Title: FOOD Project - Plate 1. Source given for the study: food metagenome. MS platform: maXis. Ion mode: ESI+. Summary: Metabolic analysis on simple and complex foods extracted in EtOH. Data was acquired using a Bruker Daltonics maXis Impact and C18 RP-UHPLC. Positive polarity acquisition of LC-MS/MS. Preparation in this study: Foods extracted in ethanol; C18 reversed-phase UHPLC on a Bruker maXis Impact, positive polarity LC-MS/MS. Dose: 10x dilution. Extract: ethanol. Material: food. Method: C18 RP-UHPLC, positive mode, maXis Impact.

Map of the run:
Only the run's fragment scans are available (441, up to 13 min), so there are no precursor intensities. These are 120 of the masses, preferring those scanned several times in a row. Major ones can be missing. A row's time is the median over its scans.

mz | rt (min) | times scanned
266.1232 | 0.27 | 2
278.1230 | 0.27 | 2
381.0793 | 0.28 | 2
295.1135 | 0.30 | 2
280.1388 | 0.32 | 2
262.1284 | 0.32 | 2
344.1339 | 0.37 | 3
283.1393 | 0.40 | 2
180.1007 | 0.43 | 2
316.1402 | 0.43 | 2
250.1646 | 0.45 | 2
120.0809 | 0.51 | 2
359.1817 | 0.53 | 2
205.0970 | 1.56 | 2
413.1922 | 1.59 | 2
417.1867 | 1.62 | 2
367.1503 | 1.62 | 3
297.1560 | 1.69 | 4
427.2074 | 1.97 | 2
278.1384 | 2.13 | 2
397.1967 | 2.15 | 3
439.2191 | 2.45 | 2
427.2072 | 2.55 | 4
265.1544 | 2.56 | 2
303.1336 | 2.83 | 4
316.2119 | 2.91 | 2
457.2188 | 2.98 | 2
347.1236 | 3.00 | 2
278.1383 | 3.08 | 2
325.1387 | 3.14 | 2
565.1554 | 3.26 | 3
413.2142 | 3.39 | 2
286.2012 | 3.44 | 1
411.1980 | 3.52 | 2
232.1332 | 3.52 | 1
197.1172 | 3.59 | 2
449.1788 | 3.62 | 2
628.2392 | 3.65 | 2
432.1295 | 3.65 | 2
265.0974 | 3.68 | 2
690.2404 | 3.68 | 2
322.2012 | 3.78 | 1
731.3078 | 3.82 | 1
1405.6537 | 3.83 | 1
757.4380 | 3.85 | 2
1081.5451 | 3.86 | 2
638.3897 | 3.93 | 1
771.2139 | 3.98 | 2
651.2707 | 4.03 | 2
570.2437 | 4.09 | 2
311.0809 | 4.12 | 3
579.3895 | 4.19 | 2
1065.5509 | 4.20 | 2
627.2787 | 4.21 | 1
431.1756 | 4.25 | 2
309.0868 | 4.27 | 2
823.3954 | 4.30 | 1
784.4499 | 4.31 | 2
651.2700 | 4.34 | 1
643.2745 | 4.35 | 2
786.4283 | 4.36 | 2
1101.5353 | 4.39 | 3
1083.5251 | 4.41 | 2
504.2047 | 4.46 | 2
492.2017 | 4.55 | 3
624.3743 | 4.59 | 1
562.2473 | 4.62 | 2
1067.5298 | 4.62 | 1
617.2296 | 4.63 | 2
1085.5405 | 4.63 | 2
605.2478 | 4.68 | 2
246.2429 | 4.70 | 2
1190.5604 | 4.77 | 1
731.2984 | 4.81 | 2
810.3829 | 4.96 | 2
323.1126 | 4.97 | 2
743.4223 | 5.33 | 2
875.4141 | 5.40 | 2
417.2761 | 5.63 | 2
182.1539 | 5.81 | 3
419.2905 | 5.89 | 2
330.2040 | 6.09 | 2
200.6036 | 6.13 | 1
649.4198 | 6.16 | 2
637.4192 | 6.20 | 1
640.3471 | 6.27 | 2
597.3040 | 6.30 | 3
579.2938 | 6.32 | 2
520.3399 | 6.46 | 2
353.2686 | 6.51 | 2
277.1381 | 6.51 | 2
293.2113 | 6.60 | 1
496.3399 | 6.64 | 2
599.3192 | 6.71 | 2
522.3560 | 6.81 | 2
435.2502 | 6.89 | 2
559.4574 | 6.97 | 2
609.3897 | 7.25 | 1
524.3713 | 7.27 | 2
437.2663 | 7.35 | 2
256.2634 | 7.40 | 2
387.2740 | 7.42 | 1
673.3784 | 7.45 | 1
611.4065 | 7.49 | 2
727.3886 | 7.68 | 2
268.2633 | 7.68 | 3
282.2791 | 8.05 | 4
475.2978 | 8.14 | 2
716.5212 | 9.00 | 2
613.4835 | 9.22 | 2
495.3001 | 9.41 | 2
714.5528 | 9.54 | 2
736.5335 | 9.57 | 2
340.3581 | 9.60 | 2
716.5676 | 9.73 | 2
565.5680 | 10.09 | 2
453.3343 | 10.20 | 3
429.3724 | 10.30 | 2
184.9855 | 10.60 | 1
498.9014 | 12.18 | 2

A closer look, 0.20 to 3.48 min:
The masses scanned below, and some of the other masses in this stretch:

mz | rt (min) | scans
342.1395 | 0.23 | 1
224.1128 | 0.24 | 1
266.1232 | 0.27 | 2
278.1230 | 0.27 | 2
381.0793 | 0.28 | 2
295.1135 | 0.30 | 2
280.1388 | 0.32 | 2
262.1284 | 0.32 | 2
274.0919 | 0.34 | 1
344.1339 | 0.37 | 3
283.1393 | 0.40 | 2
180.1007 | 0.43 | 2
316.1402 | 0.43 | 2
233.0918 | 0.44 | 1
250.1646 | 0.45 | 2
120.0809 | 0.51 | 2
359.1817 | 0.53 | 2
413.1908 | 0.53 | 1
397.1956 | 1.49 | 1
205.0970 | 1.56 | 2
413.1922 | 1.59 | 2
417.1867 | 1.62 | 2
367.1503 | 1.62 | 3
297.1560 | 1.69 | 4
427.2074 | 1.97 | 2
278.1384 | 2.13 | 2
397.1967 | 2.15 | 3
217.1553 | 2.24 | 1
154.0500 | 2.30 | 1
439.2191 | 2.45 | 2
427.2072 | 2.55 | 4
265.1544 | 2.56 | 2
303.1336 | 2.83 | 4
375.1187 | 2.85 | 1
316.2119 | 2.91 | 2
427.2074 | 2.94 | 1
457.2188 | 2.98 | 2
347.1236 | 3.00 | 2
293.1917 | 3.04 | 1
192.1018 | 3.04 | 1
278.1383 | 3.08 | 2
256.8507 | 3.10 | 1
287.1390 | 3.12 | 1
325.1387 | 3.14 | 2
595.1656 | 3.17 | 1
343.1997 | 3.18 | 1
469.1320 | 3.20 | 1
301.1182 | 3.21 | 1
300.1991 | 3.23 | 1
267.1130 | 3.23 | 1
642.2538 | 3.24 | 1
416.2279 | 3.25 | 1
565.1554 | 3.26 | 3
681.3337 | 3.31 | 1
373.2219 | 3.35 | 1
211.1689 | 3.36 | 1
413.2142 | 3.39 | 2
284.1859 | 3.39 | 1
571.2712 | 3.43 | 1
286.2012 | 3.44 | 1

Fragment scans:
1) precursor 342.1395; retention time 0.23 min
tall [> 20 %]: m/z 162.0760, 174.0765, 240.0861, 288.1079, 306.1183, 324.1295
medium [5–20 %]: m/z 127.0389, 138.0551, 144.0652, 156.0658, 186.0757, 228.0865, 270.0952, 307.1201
Ion C12H24NO10+, likely [M+H]+ of C12H23NO10; structure open.
Peak formulas, by exact mass: 127.0389 C6H7O3+; 138.0551 C7H8NO2+; 144.0652 C6H10NO3+; 156.0658 C7H10NO3+; 162.0760 C6H12NO4+; 174.0765 C7H12NO4+; 186.0757 C8H12NO4+; 228.0865 C10H14NO5+; 240.0861 C11H14NO5+; 288.1079 C12H18NO7+ (3 H2O lost); 306.1183 C12H20NO8+ (2 H2O lost); 324.1295 C12H22NO9+ (H2O lost)

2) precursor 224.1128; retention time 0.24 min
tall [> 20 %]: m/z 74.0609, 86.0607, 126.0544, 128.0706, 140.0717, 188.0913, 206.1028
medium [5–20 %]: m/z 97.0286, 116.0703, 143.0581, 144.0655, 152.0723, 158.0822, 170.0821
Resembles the [M+H]+ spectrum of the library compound (CC(NC(C=O)C(O)C(O)C(O)CO)C(O)O, m/z 254.1234); the precursor differs by -CH2O. Formula C8H17NO6, [M+H]+. The link is tentative.
Peak formulas, by exact mass: 74.0609 C3H8NO+; 86.0607 C4H8NO+; 97.0286 C5H5O2+; 116.0703 C5H10NO2+; 126.0544 C6H8NO2+; 128.0706 C6H10NO2+; 140.0717 C7H10NO2+; 144.0655 C6H10NO3+; 158.0822 C7H12NO3+; 170.0821 C8H12NO3+ (3 H2O lost); 188.0913 C8H14NO4+ (2 H2O lost); 206.1028 C8H16NO5+ (H2O lost)

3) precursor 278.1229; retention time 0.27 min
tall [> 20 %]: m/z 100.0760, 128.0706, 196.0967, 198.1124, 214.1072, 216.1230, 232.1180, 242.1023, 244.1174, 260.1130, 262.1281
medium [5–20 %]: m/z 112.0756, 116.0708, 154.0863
Ion C11H20NO7+, likely [M+H]+ of C11H19NO7; structure open. Likely class: Carboxylic acids and derivatives.
Peak formulas, by exact mass: 100.0760 C5H10NO+; 112.0756 C6H10NO+; 116.0708 C5H10NO2+; 128.0706 C6H10NO2+; 154.0863 C8H12NO2+; 196.0967 C10H14NO3+; 198.1124 C10H16NO3+ (CH4O4 lost); 214.1072 C10H16NO4+ (CH2O2 + H2O lost); 216.1230 C10H18NO4+ (CH2O3 lost); 232.1180 C10H18NO5+ (CH2O2 lost); 242.1023 C11H16NO5+ (2 H2O lost); 260.1130 C11H18NO6+ (H2O lost)
Possible structures for C11H19NO7 [M+H]+ (probability): O=C(CN1CCCC1C(=O)O)C(O)C(O)C(O)CO: 0.25; O=C(O)C1CCCN1CC1(O)OCC(O)C(O)C1O: 0.12; N-(1-Deoxy-1-fructosyl)proline, O=C(O)C1CCCN1CC1(O)OC(CO)C(O)C1O: 0.07; O=C(O)C1CCCN1C1C(O)OC(CO)C(O)C1O: 0.05; other: 0.51

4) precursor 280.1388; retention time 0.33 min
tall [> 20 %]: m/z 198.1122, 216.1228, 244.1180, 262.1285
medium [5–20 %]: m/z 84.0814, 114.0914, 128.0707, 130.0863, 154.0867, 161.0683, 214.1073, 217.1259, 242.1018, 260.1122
Ion C11H22NO7+, likely [M+H]+ of C11H21NO7; structure open. Likely class: Carboxylic acids and derivatives.
Peak formulas, by exact mass: 84.0814 C5H10N+; 114.0914 C6H12NO+; 128.0707 C6H10NO2+; 130.0863 C6H12NO2+; 154.0867 C8H12NO2+; 198.1122 C10H16NO3+; 214.1073 C10H16NO4+; 216.1228 C10H18NO4+ (CH2O2 + H2O lost); 244.1180 C11H18NO5+ (2 H2O lost); 262.1285 C11H20NO6+ (H2O lost)
Possible structures for C11H21NO7 [M+H]+ (probability): CC(C)C(NCC(=O)C(O)C(O)C(O)CO)C(=O)O: 0.22; N-(1-Deoxy-1-fructosyl)valine, CC(C)C(NCC1(O)OC(CO)C(O)C1O)C(=O)O: 0.20; N-(1-deoxy-fructopyranos-1-yl)-valine betaine, CC(C)C(NCC1(O)OCC(O)C(O)C1O)C(=O)O: 0.19; CC(C)C(NC(C=O)C(O)C(O)C(O)CO)C(=O)O: 0.08; other: 0.31

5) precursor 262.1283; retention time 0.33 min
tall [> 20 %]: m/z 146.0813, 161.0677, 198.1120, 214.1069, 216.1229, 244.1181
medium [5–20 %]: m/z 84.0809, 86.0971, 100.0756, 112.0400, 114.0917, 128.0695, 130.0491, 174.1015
Comes out with scan 4, and the two masses fit one molecule, C11H21NO7, as [M+H]+ there and [M+H-H2O]+ here. So this ion is probably C11H20NO6+.
Peak formulas, by exact mass: 84.0809 C5H10N+; 86.0971 C5H12N+; 100.0756 C5H10NO+; 112.0400 C5H6NO2+; 114.0917 C6H12NO+; 130.0491 C5H8NO3+; 146.0813 C6H12NO3+; 198.1120 C10H16NO3+ (CH2O2 + H2O lost); 214.1069 C10H16NO4+ (CH4O2 lost); 216.1229 C10H18NO4+ (CH2O2 lost); 244.1181 C11H18NO5+ (H2O lost)

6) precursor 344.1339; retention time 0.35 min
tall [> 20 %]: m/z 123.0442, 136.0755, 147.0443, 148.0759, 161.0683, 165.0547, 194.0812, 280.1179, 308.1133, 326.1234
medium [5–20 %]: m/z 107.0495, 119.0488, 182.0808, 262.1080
Ion formula C15H22NO8+; adduct and structure open. Likely class: Carboxylic acids and derivatives.
Peak formulas, by exact mass: 107.0495 C7H7O+; 119.0488 C8H7O+; 123.0442 C7H7O2+; 136.0755 C8H10NO+; 147.0443 C9H7O2+; 148.0759 C9H10NO+; 165.0547 C9H9O3+; 182.0808 C9H12NO3+; 194.0812 C10H12NO3+; 262.1080 C14H16NO4+; 280.1179 C14H18NO5+ (CH2O2 + H2O lost); 308.1133 C15H18NO6+ (2 H2O lost); 326.1234 C15H20NO7+ (H2O lost)

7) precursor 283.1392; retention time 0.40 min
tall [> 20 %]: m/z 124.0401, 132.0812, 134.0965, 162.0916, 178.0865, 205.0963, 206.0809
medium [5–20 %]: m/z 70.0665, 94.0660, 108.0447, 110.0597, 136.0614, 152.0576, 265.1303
Ion C12H19N4O4+, likely [M+H]+ of C12H18N4O4; structure open. Likely class: Carboxylic acids and derivatives.
Peak formulas, by exact mass: 94.0660 C6H8N+; 108.0447 C6H6NO+; 110.0597 C6H8NO+; 124.0401 C6H6NO2+; 132.0812 C9H10N+; 134.0965 C9H12N+; 136.0614 C4H10NO4+; 152.0576 C7H8N2O2+•; 162.0916 C10H12NO+; 178.0865 C10H12NO2+; 206.0809 C11H12NO3+ (CH7N3O lost); 265.1303 C12H17N4O3+ (H2O lost)

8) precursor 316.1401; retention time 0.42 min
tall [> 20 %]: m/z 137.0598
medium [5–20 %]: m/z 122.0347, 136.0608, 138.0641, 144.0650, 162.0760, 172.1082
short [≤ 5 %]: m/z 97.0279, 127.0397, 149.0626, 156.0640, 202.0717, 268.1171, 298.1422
Ion C14H22NO7+, likely [M+H]+ of C14H21NO7; structure open. Likely class: Phenols.
Peak formulas, by exact mass: 136.0608 C4H10NO4+; 137.0598 C8H9O2+; 144.0650 C6H10NO3+; 162.0760 C6H12NO4+; 202.0717 C8H12NO5+

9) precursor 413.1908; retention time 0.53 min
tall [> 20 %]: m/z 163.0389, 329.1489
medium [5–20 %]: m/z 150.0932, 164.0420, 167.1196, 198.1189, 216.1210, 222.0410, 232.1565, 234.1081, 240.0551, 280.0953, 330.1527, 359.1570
Ion C19H29N2O8+, likely [M+H]+ of C19H28N2O8; structure open. Likely class: Cinnamic acids and derivatives.
Peak formulas, by exact mass: 163.0389 C9H7O3+; 222.0410 C10H8NO5+; 329.1489 C18H21N2O4+
Possible structures for C19H28N2O8 [M+H]+ (probability): O=C(C=Cc1ccc(O)c(O)c1)NCCCCNCC(=O)C(O)C(O)C(O)CO (in silico): 0.18; other: 0.82

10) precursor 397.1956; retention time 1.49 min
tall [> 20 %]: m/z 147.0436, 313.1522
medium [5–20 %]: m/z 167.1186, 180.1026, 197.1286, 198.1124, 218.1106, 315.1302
Ion C19H29N2O7+, likely [M+H]+ of C19H28N2O7; structure open. Likely class: Cinnamic acids and derivatives.
Peak formulas, by exact mass: 147.0436 C9H7O2+; 167.1186 C9H15N2O+; 180.1026 C10H14NO2+; 197.1286 C10H17N2O2+; 198.1124 C10H16NO3+; 313.1522 C15H23NO6+•
Possible structures for C19H28N2O7 [M+H]+ (probability): O=C(C=Cc1ccc(O)cc1)NCCCCNCC(=O)C(O)C(O)C(O)CO (in silico): 0.22; other: 0.78

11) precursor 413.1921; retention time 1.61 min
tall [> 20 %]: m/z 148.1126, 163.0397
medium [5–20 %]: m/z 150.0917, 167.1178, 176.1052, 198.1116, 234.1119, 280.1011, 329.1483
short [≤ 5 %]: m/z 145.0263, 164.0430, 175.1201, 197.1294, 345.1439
Ion C19H29N2O8+, likely [M+H]+ of C19H28N2O8; structure open. Likely class: Cinnamic acids and derivatives.
Peak formulas, by exact mass: 148.1126 C10H14N+; 150.0917 C9H12NO+; 163.0397 C9H7O3+; 167.1178 C9H15N2O+; 197.1294 C10H17N2O2+; 234.1119 C13H16NO3+; 329.1483 C15H23NO7+•; 345.1439 C18H21N2O5+
Possible structures for C19H28N2O8 [M+H]+ (probability): O=C(C=Cc1ccc(O)c(O)c1)NCCCCNCC(=O)C(O)C(O)C(O)CO (in silico): 0.18; other: 0.82

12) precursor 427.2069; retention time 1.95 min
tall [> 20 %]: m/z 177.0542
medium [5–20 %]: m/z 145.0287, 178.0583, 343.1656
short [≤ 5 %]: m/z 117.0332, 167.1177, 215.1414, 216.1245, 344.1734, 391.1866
Ion C20H31N2O8+, likely [M+H]+ of C20H30N2O8; structure open. Likely class: Cinnamic acids and derivatives.
Peak formulas, by exact mass: 117.0332 C8H5O+; 145.0287 C9H5O2+; 167.1177 C9H15N2O+; 177.0542 C10H9O3+; 343.1656 C19H23N2O4+
Possible structures for C20H30N2O8 [M+H]+ (probability): COc1cc(C=CC(=O)NCCCCNCC(=O)C(O)C(O)C(O)CO)ccc1O (in silico): 0.21; other: 0.79

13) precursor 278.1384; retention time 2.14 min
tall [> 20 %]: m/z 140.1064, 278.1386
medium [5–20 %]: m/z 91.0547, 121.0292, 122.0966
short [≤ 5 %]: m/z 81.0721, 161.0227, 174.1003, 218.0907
Ion C15H20NO4+, likely [M+H]+ of C15H19NO4; structure open. Likely class: Benzene and substituted derivatives.
Peak formulas, by exact mass: 91.0547 C7H7+; 121.0292 C7H5O2+; 122.0966 C8H12N+; 140.1064 C8H14NO+; 161.0227 C9H5O3+; 278.1386 C15H20NO4+ precursor

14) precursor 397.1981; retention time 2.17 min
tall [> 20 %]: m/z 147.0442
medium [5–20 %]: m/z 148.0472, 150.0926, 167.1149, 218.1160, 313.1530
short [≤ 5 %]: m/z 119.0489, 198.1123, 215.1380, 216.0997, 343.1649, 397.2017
Ion C19H29N2O7+, likely [M+H]+ of C19H28N2O7; structure open. Likely class: Cinnamic acids and derivatives.
Peak formulas, by exact mass: 147.0442 C9H7O2+; 313.1530 C15H23NO6+•; 397.2017 C19H29N2O7+ precursor
Possible structures for C19H28N2O7 [M+H]+ (probability): O=C(C=Cc1ccc(O)cc1)NCCCCNCC(=O)C(O)C(O)C(O)CO (in silico): 0.22; other: 0.78

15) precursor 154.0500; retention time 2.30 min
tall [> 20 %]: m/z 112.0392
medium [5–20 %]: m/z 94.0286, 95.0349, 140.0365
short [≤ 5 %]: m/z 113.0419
Ion C7H8NO3+, likely [M+H]+ of C7H7NO3; structure open. Likely class: Pyridines and derivatives.
Peak formulas, by exact mass: 94.0286 C5H4NO+ (C2H4O2 lost); 112.0392 C5H6NO2+ (C2H2O lost)

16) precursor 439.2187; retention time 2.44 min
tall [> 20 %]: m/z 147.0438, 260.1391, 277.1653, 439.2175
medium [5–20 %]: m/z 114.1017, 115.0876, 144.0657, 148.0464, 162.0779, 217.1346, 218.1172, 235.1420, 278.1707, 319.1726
Ion C20H31N4O7+, likely [M+H]+ of C20H30N4O7; structure open. Likely class: Cinnamic acids and derivatives.
Peak formulas, by exact mass: 114.1017 C5H12N3+; 115.0876 C5H11N2O+; 144.0657 C6H10NO3+; 147.0438 C9H7O2+; 217.1346 C13H17N2O+; 218.1172 C13H16NO2+; 260.1391 C14H18N3O2+; 439.2175 C20H31N4O7+ precursor
Possible structures for C20H30N4O7 [M+H]+ (probability): N=C(NCCCCNC(=O)C=Cc1ccc(O)cc1)NC1OC(CO)C(O)C(O)C1O (in silico): 0.15; other: 0.85

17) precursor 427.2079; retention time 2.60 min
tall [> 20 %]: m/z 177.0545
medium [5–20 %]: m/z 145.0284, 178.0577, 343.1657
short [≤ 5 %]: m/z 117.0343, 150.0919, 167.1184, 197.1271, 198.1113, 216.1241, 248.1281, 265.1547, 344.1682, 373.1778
Ion C20H31N2O8+, likely [M+H]+ of C20H30N2O8; structure open. Likely class: Cinnamic acids and derivatives.
Peak formulas, by exact mass: 145.0284 C9H5O2+; 177.0545 C10H9O3+; 343.1657 C19H23N2O4+
Possible structures for C20H30N2O8 [M+H]+ (probability): COc1cc(C=CC(=O)NCCCCNCC(=O)C(O)C(O)C(O)CO)ccc1O (in silico): 0.21; other: 0.79

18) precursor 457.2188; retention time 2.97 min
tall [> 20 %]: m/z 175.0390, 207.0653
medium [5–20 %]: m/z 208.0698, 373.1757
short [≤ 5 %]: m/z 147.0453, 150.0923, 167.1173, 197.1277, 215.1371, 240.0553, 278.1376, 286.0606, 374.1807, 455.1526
Ion C21H33N2O9+, likely [M+H]+ of C21H32N2O9; structure open.
Peak formulas, by exact mass: 167.1173 C9H15N2O+; 175.0390 C10H7O3+; 207.0653 C11H11O4+; 373.1757 C20H25N2O5+
Possible structures for C21H32N2O9 [M+H]+ (probability): COc1cc(C=CC(=O)NCCCCNCC(=O)C(O)C(O)C(O)CO)cc(OC)c1O (in silico): 0.21; other: 0.79

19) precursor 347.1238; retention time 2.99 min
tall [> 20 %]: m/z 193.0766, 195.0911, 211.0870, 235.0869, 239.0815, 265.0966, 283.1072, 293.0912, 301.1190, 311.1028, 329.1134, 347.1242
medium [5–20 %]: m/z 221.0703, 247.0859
Ion C17H19N2O6+, likely [M+H]+ of C17H18N2O6; structure open.
Peak formulas, by exact mass: 193.0766 C13H9N2+; 195.0911 C13H11N2+; 211.0870 C13H11N2O+; 221.0703 C14H9N2O+; 235.0869 C15H11N2O+; 239.0815 C14H11N2O2+; 265.0966 C16H13N2O2+; 283.1072 C16H15N2O3+ (CH2O2 + H2O lost); 301.1190 C16H17N2O4+ (CH2O2 lost); 311.1028 C17H15N2O4+ (2 H2O lost); 329.1134 C17H17N2O5+ (H2O lost); 347.1242 C17H19N2O6+ precursor
Possible structures for C17H18N2O6 [M+H]+ (probability): O=C(O)c1cc2c([nH]c3ccccc32)c(C(O)CC(O)C(O)CO)n1 (in silico): 0.14; other: 0.86

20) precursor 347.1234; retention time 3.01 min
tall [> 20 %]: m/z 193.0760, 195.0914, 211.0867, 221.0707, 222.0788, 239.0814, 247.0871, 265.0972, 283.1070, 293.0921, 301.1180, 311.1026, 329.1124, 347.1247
Ion C17H19N2O6+, likely [M+H]+ of C17H18N2O6; structure open.
Peak formulas, by exact mass: 193.0760 C13H9N2+; 195.0914 C13H11N2+; 211.0867 C13H11N2O+; 221.0707 C14H9N2O+; 222.0788 C14H10N2O+•; 239.0814 C14H11N2O2+; 247.0871 C16H11N2O+; 265.0972 C16H13N2O2+; 283.1070 C16H15N2O3+ (CH2O2 + H2O lost); 293.0921 C17H13N2O3+ (3 H2O lost); 301.1180 C16H17N2O4+ (CH2O2 lost); 311.1026 C17H15N2O4+ (2 H2O lost); 329.1124 C17H17N2O5+ (H2O lost); 347.1247 C17H19N2O6+ precursor
Possible structures for C17H18N2O6 [M+H]+ (probability): O=C(O)c1cc2c([nH]c3ccccc32)c(C(O)CC(O)C(O)CO)n1 (in silico): 0.14; other: 0.86

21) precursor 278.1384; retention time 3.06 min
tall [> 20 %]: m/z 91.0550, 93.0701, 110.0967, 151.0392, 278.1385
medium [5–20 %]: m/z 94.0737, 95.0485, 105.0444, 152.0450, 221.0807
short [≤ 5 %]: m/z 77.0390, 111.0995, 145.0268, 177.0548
Level 2: Convolidine | C15H19NO4 | [M+H]+ | COc1cc(C(=O)OC2CC3CCC(C2)N3)ccc1O. Belongs to Benzene and substituted derivatives.
Peak formulas, by exact mass: 77.0390 C6H5+ phenyl; 91.0550 C7H7+; 93.0701 C7H9+; 110.0967 C7H12N+; 151.0392 C8H7O3+; 278.1385 C15H20NO4+ precursor

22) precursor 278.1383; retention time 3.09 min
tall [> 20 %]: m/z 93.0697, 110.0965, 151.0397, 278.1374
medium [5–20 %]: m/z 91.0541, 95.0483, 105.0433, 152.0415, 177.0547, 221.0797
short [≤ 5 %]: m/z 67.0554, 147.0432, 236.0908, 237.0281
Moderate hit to Convolidine, COc1cc(C(=O)OC2CC3CCC(C2)N3)ccc1O; C15H19NO4 as [M+H]+. The formula is firmer than the structure. Class: Benzene and substituted derivatives.
Peak formulas, by exact mass: 91.0541 C7H7+; 93.0697 C7H9+; 110.0965 C7H12N+; 151.0397 C8H7O3+; 278.1374 C15H20NO4+ precursor

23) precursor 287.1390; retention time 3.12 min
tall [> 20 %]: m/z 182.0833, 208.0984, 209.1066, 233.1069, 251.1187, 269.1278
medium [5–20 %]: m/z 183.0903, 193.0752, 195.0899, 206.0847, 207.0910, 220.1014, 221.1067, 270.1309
Ion C16H19N2O3+, likely [M+H]+ of C16H18N2O3; structure open. Likely class: Harmala alkaloids.
Peak formulas, by exact mass: 182.0833 C12H10N2+•; 195.0899 C10H13NO3+•; 206.0847 C14H10N2+•; 207.0910 C14H11N2+; 209.1066 C14H13N2+ (C2H6O3 lost); 221.1067 C15H13N2+; 233.1069 C16H13N2+ (3 H2O lost); 251.1187 C16H15N2O+ (2 H2O lost); 269.1278 C16H17N2O2+ (H2O lost)
Possible structures for C16H18N2O3 [M+H]+ (probability): 5-(9H-pyrido[3,4-b]indol-1-yl)pentane-1,2,5-triol, OCC(O)CCC(O)c1nccc2c1[nH]c1ccccc12 (in silico): 0.07; CC(C(O)CO)C(O)c1nccc2c1[nH]c1ccccc12 (in silico): 0.05; OCC(O)C(O)CCc1nccc2c1[nH]c1ccccc12 (in silico): 0.03; other: 0.85

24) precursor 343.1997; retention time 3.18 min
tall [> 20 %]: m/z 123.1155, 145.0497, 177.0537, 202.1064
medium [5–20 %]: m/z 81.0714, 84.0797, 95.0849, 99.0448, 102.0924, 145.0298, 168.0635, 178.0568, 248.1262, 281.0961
Low-mass fragments fit 99.0448 C5H7O2+.

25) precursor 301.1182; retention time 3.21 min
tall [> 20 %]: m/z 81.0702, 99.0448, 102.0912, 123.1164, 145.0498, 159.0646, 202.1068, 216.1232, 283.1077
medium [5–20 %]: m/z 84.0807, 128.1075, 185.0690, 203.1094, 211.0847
Ion formula probably C16H17N2O4+.

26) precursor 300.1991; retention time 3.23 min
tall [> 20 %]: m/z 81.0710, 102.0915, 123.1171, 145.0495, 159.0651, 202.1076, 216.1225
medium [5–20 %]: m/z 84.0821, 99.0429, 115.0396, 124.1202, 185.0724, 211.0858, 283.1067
Likely magnesium adduct ion: MgC12H31NO4Na+.

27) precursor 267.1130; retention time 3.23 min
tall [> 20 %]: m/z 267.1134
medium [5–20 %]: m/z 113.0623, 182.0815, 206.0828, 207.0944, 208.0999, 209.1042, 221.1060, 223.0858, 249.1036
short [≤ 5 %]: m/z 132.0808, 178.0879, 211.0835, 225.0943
Ion C16H15N2O2+, likely [M+H]+ of C16H14N2O2; structure open.

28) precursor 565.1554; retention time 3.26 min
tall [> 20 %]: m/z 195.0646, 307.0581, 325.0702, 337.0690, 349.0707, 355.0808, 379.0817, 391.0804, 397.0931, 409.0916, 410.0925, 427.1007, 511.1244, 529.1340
Ion formula C26H29O14+; adduct and structure open.

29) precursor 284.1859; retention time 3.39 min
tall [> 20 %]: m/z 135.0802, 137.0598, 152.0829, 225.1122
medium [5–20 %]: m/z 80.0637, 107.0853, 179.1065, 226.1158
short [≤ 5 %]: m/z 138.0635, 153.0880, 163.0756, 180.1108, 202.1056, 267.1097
Ion formula C15H26NO4+; adduct and structure open.
Peak formulas, by exact mass: 107.0853 C8H11+; 135.0802 C9H11O+; 137.0598 C8H9O2+; 152.0829 C9H12O2+•; 179.1065 C11H15O2+; 225.1122 C12H17O4+ (C3H9N lost)

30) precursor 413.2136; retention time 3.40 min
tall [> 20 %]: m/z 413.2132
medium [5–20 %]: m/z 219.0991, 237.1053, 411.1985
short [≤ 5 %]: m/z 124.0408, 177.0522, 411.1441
Ion formula probably C19H34NaO8+. A better scan would help confirm this.

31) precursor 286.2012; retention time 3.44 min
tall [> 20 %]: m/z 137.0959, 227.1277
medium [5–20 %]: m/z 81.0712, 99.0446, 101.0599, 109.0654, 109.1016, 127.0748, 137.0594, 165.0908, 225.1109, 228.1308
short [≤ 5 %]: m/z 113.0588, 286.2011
Ion formula C15H28NO4+; adduct and structure open.
Peak formulas, by exact mass: 99.0446 C5H7O2+; 101.0599 C5H9O2+; 109.0654 C7H9O+; 109.1016 C8H13+; 127.0748 C7H11O2+; 137.0594 C8H9O2+; 137.0959 C9H13O+; 227.1277 C12H19O4+ (C3H9N lost); 286.2011 C15H28NO4+ precursor

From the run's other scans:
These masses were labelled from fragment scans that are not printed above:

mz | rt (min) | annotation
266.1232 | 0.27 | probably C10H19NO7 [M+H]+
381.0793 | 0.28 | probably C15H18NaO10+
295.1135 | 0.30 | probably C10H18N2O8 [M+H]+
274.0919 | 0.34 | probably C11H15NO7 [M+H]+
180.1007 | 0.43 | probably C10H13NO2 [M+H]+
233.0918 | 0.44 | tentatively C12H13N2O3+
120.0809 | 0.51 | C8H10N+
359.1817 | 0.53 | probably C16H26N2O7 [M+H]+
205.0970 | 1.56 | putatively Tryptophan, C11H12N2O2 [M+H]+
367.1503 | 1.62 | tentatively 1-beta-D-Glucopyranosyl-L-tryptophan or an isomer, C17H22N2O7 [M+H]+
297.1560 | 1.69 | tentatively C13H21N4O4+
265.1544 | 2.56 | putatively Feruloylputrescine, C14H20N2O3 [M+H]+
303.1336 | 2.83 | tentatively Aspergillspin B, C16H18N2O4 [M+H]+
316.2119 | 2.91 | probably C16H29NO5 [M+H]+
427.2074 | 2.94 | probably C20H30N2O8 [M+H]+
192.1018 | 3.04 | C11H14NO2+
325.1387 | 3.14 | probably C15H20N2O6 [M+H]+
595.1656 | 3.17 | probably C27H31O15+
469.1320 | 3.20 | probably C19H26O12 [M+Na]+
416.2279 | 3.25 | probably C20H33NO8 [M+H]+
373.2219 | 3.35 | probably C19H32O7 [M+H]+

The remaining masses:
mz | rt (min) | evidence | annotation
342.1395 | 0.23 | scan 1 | probably C12H23NO10 [M+H]+
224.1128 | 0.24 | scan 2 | probably C8H17NO6 [M+H]+
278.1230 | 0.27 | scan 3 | probably C11H19NO7 [M+H]+
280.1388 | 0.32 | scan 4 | probably C11H21NO7 [M+H]+
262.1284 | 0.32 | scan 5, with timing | probably [M+H-H2O]+ of the molecule that gives 280.1388 (C11H21NO7)
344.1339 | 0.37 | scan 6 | C15H22NO8+
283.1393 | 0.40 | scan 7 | probably C12H18N4O4 [M+H]+
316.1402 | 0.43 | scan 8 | probably C14H21NO7 [M+H]+
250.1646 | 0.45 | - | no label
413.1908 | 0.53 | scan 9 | probably C19H28N2O8 [M+H]+
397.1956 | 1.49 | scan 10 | probably C19H28N2O7 [M+H]+
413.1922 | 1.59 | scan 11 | probably C19H28N2O8 [M+H]+
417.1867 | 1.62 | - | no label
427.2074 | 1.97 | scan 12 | probably C20H30N2O8 [M+H]+
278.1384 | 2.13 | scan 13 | probably C15H19NO4 [M+H]+
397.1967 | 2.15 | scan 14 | probably C19H28N2O7 [M+H]+
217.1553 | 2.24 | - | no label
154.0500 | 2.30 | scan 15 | probably C7H7NO3 [M+H]+
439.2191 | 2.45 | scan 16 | probably C20H30N4O7 [M+H]+
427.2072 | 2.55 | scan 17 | probably C20H30N2O8 [M+H]+
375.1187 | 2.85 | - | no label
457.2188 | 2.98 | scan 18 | probably C21H32N2O9 [M+H]+
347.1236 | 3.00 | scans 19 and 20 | probably C17H18N2O6 [M+H]+
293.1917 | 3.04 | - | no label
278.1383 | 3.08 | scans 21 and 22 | putatively Convolidine, C15H19NO4 [M+H]+
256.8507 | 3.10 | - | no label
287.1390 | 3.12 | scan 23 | probably C16H18N2O3 [M+H]+
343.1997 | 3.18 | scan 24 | no label
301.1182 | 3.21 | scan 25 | tentatively C16H17N2O4+
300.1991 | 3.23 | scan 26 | probably a magnesium adduct ion
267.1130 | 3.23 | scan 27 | probably C16H14N2O2 [M+H]+
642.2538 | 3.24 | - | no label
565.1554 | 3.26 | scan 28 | probably C26H29O14+
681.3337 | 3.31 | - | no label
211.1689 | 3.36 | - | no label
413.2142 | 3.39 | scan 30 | tentatively C19H34NaO8+
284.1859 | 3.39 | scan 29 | C15H26NO4+
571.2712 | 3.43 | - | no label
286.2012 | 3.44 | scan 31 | C15H28NO4+

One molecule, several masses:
- At 0.32 min, 2 masses probably come from one molecule, C11H21NO7: 280.1388 [M+H]+ and 262.1284 [M+H-H2O]+.